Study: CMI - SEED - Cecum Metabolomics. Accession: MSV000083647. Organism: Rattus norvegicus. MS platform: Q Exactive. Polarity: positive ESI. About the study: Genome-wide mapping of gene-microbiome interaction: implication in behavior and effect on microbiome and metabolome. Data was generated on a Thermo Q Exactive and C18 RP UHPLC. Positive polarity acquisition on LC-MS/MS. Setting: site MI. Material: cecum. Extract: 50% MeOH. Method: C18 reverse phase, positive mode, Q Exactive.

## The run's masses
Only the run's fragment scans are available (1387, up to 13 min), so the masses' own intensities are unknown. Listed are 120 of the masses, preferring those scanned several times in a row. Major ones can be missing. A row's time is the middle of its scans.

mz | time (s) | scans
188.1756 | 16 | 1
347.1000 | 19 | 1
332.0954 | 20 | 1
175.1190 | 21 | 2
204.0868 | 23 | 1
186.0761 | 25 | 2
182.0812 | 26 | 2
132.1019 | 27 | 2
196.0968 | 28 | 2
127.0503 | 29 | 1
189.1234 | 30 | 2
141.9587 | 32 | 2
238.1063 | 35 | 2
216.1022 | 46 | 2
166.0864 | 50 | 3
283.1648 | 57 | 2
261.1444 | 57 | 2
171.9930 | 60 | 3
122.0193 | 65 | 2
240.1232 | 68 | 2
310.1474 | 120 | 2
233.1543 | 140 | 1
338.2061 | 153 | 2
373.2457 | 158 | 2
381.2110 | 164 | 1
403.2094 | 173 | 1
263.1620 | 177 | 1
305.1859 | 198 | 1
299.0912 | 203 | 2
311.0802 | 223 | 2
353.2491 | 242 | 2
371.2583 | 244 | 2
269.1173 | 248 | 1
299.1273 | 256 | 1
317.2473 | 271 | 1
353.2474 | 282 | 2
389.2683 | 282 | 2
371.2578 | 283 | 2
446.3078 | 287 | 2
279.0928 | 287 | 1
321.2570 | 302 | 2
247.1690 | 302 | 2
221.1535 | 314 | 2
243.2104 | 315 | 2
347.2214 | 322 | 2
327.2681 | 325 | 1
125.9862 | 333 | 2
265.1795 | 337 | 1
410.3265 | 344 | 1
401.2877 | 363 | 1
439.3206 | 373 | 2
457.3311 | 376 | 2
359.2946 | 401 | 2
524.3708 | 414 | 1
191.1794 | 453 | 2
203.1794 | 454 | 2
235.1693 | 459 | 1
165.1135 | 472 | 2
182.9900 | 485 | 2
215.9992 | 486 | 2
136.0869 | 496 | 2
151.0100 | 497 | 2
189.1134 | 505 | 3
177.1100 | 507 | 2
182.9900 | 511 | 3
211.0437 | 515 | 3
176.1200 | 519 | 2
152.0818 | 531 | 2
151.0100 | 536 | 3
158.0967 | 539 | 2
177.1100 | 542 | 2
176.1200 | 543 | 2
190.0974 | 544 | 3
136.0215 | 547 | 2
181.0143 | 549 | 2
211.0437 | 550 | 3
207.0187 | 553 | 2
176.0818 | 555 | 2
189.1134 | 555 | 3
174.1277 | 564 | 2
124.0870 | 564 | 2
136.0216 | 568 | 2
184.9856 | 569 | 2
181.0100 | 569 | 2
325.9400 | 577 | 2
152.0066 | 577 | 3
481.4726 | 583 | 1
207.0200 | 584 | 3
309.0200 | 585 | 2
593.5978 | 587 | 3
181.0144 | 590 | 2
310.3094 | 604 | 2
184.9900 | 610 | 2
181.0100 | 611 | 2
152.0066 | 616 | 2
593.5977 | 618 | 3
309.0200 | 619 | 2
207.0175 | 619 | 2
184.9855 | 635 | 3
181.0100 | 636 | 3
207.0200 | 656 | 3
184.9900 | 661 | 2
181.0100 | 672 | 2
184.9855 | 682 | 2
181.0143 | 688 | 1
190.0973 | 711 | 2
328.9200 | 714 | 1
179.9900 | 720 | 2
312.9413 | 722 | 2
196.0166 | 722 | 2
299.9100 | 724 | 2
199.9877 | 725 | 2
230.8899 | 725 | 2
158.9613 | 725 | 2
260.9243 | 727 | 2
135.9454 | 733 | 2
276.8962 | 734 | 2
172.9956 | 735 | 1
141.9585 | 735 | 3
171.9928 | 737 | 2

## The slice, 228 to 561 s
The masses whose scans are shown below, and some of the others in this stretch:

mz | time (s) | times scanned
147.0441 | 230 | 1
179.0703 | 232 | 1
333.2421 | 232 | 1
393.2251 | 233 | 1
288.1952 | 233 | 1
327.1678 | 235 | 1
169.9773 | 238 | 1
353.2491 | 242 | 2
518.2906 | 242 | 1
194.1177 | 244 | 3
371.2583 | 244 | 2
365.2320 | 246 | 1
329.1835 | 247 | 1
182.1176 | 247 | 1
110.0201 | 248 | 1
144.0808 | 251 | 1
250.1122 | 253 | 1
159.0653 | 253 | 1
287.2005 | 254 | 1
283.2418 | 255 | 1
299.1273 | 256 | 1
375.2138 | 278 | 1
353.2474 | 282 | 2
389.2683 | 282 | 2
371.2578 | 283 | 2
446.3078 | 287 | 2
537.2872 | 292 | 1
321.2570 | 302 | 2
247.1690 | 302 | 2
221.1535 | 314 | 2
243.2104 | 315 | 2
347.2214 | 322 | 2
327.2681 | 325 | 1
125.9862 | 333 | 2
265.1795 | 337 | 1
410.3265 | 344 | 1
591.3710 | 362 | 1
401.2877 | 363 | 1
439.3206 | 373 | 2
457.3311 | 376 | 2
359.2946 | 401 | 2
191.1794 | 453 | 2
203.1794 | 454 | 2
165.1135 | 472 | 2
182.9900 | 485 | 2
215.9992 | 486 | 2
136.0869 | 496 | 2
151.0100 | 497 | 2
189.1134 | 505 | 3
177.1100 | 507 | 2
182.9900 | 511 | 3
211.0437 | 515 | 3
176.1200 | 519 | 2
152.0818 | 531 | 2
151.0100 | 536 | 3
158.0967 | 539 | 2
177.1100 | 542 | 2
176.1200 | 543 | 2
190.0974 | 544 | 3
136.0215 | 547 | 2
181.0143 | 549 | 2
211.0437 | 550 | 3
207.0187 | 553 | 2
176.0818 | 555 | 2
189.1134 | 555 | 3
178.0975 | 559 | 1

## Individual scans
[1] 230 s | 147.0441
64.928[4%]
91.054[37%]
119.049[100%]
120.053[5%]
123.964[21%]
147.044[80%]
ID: Composition C9H7O2+; not identified further. This scan alone may not settle the call. (p = 0.98).
Peak formulas, by exact mass: 147.044 precursor | 119.049 C8H7O+ loss of CO | 91.054 C7H7+ loss of C2O2

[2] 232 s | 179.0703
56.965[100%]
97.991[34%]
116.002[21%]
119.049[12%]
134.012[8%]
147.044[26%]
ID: Composition C10H11O3+; not identified further. Some main peaks are unassigned, so the spectrum may be mixed.

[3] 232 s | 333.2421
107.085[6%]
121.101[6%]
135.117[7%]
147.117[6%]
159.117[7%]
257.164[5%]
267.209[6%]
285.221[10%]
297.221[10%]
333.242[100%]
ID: [M+H]+ of C21H32O3; a weak lead is Alfaxalone, CC(=O)C1CCC2C3CCC4CC(O)CCC4(C)C3C(=O)CC12C or something close to it. (p = 0.62). Likely class: Steroids and steroid derivatives.
Structure candidates for C21H32O3 [M+H]+, most likely first: Alfaxalone, CC(=O)C1CCC2C3CCC4CC(O)CCC4(C)C3C(=O)CC12C, p=47% | CC(=O)C1CCC2C3CCC4CC(O)CCC4(C)C3C3OC3C12C, p=6% | other, p=47%
Peak formulas, by exact mass: 333.242 precursor | 297.221 C21H29O+ loss of 2 H2O | 285.221 C20H29O+ loss of CH4O2 | 159.117 C12H15+ | 147.117 C11H15+ | 135.117 C10H15+ | 121.101 C9H13+ | 107.085 C8H11+

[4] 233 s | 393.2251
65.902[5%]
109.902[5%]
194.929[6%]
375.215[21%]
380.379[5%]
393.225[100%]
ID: C20H34NaO6+; most likely C20H34O6 as [M+Na]+. No structure assigned. (p = 0.77).
Structure candidates for C20H34O6 [M+Na]+, most likely first: 6-keto-PGF1a, CCCCCC(O)C=CC1C(O)CC(O)C1CC(=O)CCCCC(=O)O, p=27% | Kalmanol, CC1(O)CC2(O)CC(O)C3(O)C(CC(O)C3(C)C)C(C)(O)C3CCC1C32, p=6% | grayanotoxin III, CC1(O)CC23CC(O)C4(O)C(CC(O)C4(C)C)C(C)(O)C2CCC1C3O, p=4% | other, p=63%
Peak formulas, by exact mass: 393.225 precursor | 375.215 C20H32NaO5+ loss of H2O

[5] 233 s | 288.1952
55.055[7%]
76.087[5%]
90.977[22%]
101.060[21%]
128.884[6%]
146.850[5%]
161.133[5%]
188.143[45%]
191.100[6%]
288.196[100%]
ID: Tentative composition C18H26NO2+. This scan alone may not settle the call. (p = 0.74).
Peak formulas, by exact mass: 288.196 precursor | 188.143 C13H18N+ | 161.133 C12H17+ | 101.060 C5H9O2+ | 55.055 C4H7+

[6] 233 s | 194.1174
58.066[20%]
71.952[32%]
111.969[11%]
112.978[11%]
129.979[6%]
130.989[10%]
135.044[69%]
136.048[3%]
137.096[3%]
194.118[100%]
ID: C11H16NO2+; most likely C11H16NO2 as [M]+. No structure assigned. (p = 0.81).
Structure candidates for C11H16NO2 [M]+, most likely first: (4-carboxyphenyl)methyl-trimethylazanium, C[N+](C)(C)Cc1ccc(C(=O)O)cc1, p=48% | (3-carboxyphenyl)methyl-trimethylazanium, C[N+](C)(C)Cc1cccc(C(=O)O)c1, p=3% | other, p=49%
Peak formulas, by exact mass: 194.118 precursor | 135.044 C8H7O2+ loss of C3H9N | 58.066 C3H8N+

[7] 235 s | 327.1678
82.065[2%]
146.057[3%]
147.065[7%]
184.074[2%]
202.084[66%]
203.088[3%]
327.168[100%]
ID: Tentative composition C17H24N2NaO3+. (p = 0.69).
Peak formulas, by exact mass: 327.168 precursor | 202.084 C10H13NNaO2+

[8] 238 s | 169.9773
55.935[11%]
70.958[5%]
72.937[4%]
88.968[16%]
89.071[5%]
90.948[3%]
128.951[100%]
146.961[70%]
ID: Likely inorganic or metal-containing ion. (p = 0.80)

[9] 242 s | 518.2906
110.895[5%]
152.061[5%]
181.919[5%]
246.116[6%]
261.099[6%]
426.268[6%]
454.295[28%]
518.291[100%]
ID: Tentative composition C27H45NNaO5S+. This scan alone may not settle the call.

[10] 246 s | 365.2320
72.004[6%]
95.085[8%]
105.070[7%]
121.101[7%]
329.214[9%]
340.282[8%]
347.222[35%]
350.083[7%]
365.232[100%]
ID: [M+H]+ of C21H32O5; best candidate, uncertain: Tetrahydrocortisone, CC12CCC(O)CC1CCC1C2C(=O)CC2(C)C1CCC2(O)C(=O)CO. (p = 0.55). Likely class: Steroids and steroid derivatives.
Structure candidates for C21H32O5 [M+H]+, most likely first: Tetrahydrocortisone, CC12CCC(O)CC1CCC1C2C(=O)CC2(C)C1CCC2(O)C(=O)CO, p=55% | CC12CCC(O)CC1CC(=O)OC1C2CCC2(C)C1CCC21OCCO1, p=4% | CC1=C2C(O)C(=O)C3(C)C(O)CC4OCCC4C3CC(O)(CC1)C2(C)C, p=4% | other, p=37%
Peak formulas, by exact mass: 365.232 precursor | 347.222 C21H31O4+ loss of H2O | 121.101 C9H13+ | 105.070 C8H9+ | 95.085 C7H11+

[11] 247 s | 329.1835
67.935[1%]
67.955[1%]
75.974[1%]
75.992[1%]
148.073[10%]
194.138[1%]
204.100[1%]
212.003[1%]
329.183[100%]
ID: Tentative composition C17H26N2NaO3+. (p = 0.72).
Structure candidates for C17H26N2O3 [M+Na]+, most likely first: 8-[[4-(dimethylamino)benzoyl]amino]octanoic acid, CN(C)c1ccc(C(=O)NCCCCCCCC(=O)O)cc1, p=16% | other, p=84%
Peak formulas, by exact mass: 329.183 precursor | 204.100 C10H15NNaO2+ | 148.073 C7H11NNaO+

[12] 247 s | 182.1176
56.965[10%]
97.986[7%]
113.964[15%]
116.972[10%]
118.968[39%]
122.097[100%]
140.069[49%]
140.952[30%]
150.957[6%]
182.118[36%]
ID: C10H16NO2+; most likely C10H15NO2 as [M+H]+. No structure assigned.

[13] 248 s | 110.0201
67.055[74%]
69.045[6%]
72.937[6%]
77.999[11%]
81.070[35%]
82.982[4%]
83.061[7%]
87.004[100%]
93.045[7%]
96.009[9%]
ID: Unassigned.

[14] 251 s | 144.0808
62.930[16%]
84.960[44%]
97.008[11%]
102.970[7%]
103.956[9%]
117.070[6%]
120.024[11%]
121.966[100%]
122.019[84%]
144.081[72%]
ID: Tentative composition C10H10N+. Possibly formed in the source. Some main peaks are unassigned, so the spectrum may be mixed.

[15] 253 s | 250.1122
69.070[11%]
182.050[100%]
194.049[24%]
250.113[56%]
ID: [M+H]+ of C11H15N5S; best candidate, uncertain: N-(3-methylbut-2-enyl)-2-methylsulfanyl-7H-purin-6-amine, CSc1nc(NCC=C(C)C)c2[nH]cnc2n1. (p = 0.62).
Structure candidates for C11H15N5S [M+H]+, most likely first: N-(3-methylbut-2-enyl)-2-methylsulfanyl-7H-purin-6-amine, CSc1nc(NCC=C(C)C)c2[nH]cnc2n1, p=62% | other, p=38%
Peak formulas, by exact mass: 250.113 precursor | 194.049 C7H8N5S+ loss of C4H8 | 182.050 C6H8N5S+ loss of C5H8 | 69.070 C5H9+

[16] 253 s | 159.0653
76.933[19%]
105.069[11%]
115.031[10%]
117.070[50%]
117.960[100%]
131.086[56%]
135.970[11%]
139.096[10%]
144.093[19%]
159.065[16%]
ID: Tentative composition C7H11O4+. This scan alone may not settle the call.

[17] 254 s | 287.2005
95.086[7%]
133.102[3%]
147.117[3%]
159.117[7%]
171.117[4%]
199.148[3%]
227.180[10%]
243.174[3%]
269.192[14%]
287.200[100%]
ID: Composition C19H27O2+; not identified further. (p = 0.99).
Peak formulas, by exact mass: 287.200 precursor | 243.174 C17H23O+ loss of C2H4O | 227.180 C17H23+ loss of C2H4O2 | 199.148 C15H19+ loss of C4H8O2 | 171.117 C13H15+ | 159.117 C12H15+ | 147.117 C11H15+ | 133.102 C10H13+ | 95.086 C7H11+

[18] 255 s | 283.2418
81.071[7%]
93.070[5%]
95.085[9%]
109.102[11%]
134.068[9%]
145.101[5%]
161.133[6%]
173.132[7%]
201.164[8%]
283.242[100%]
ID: Tentative composition C21H31+. (p = 0.73).
Peak formulas, by exact mass: 283.242 precursor | 201.164 C15H21+ loss of C6H10 | 173.132 C13H17+ | 161.133 C12H17+ | 145.101 C11H13+ | 109.102 C8H13+ | 95.085 C7H11+ | 93.070 C7H9+ | 81.071 C6H9+

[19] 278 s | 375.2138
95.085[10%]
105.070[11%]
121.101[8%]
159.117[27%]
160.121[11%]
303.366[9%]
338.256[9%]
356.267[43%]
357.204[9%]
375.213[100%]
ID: C20H32NaO5+; most likely C20H32O5 as [M+Na]+. No structure assigned. (p = 0.90).
Peak formulas, by exact mass: 375.213 precursor | 357.204 C20H30NaO4+ loss of H2O | 159.117 C12H15+ | 121.101 C9H13+ | 105.070 C8H9+ | 95.085 C7H11+

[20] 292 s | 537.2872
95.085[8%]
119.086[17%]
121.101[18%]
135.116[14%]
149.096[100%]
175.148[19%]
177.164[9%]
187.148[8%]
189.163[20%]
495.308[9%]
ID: Small ions: 149.096 C10H13O+, 135.116 C10H15+, 121.101 C9H13+, 119.086 C9H11+, 95.085 C7H11+. Candidate ion formulas, none certain: C29H45O7S+, score 0.31.

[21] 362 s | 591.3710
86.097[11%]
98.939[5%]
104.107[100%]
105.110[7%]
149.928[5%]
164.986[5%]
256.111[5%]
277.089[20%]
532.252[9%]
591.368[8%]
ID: Small ions: 104.107 C5H14NO+, 86.097 C5H12N+. Commonly read as 104.107 (choline), though other structures fit.

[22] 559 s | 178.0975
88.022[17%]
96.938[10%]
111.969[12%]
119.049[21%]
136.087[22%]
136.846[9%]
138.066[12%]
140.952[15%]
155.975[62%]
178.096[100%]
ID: Tentative composition C9H12N3O+. This spectrum alone may not be enough to confirm it.

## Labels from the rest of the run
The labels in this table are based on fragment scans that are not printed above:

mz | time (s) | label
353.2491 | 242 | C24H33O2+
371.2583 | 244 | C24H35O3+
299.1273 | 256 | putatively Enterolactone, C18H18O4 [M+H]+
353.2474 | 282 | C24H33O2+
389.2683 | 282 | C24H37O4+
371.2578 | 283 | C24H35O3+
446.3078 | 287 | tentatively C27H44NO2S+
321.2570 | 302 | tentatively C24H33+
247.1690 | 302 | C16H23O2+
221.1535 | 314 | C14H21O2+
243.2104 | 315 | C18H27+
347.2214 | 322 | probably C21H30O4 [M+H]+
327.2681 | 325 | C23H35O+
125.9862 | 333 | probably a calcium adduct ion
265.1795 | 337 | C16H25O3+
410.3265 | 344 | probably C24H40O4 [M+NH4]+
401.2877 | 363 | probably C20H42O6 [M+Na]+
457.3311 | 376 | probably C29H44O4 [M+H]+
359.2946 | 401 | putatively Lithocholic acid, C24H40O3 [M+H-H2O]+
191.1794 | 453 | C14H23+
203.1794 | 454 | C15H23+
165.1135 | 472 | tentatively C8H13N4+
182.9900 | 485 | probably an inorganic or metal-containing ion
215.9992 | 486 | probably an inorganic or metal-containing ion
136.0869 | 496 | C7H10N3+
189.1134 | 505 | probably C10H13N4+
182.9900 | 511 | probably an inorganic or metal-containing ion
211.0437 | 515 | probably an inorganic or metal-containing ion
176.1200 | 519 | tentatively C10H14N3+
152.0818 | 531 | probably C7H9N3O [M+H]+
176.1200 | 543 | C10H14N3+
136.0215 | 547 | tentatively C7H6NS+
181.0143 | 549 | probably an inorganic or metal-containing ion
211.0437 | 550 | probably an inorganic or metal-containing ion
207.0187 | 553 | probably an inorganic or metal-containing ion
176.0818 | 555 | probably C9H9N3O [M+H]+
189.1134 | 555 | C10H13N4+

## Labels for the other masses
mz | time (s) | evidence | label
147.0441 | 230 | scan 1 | probably C9H7O2+
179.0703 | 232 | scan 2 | probably C10H11O3+ (the spectrum may be mixed)
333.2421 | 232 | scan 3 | tentatively Alfaxalone or an isomer, C21H32O3 [M+H]+
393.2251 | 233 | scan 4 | probably C20H34O6 [M+Na]+
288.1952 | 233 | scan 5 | tentatively C18H26NO2+
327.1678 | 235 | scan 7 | tentatively C17H24N2NaO3+
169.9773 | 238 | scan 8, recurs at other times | probably an inorganic or metal-containing ion (perhaps background, or a peak's tail)
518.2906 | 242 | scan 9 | tentatively C27H45NNaO5S+
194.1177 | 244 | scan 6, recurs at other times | probably C11H16NO2 [M]+ (perhaps background, or a peak's tail)
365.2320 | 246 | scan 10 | tentatively Tetrahydrocortisone, C21H32O5 [M+H]+
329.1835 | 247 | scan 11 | tentatively C17H26N2NaO3+
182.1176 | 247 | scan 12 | probably C10H15NO2 [M+H]+
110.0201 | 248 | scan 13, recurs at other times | not assigned (perhaps background, or a peak's tail)
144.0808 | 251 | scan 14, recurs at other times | tentatively C10H10N+ (the spectrum may be mixed) (perhaps background, or a peak's tail)
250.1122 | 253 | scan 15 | tentatively N-(3-methylbut-2-enyl)-2-methylsulfanyl-7H-purin-6-amine, C11H15N5S [M+H]+
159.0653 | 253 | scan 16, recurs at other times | tentatively C7H11O4+ (perhaps background, or a peak's tail)
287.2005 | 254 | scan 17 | C19H27O2+
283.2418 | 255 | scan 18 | tentatively C21H31+
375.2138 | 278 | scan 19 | probably C20H32O5 [M+Na]+
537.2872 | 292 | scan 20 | not assigned
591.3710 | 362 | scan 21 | not assigned
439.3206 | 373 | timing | probably [M+H-H2O]+ of the molecule that gives 457.3311 (C29H44O4)
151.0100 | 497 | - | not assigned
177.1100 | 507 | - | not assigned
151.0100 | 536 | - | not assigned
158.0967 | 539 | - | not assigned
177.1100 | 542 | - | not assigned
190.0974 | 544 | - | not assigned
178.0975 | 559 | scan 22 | tentatively C9H12N3O+

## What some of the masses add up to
- At 376 s, 2 masses probably come from one molecule, C29H44O4: 457.3311 [M+H]+ and 439.3206 [M+H-H2O]+.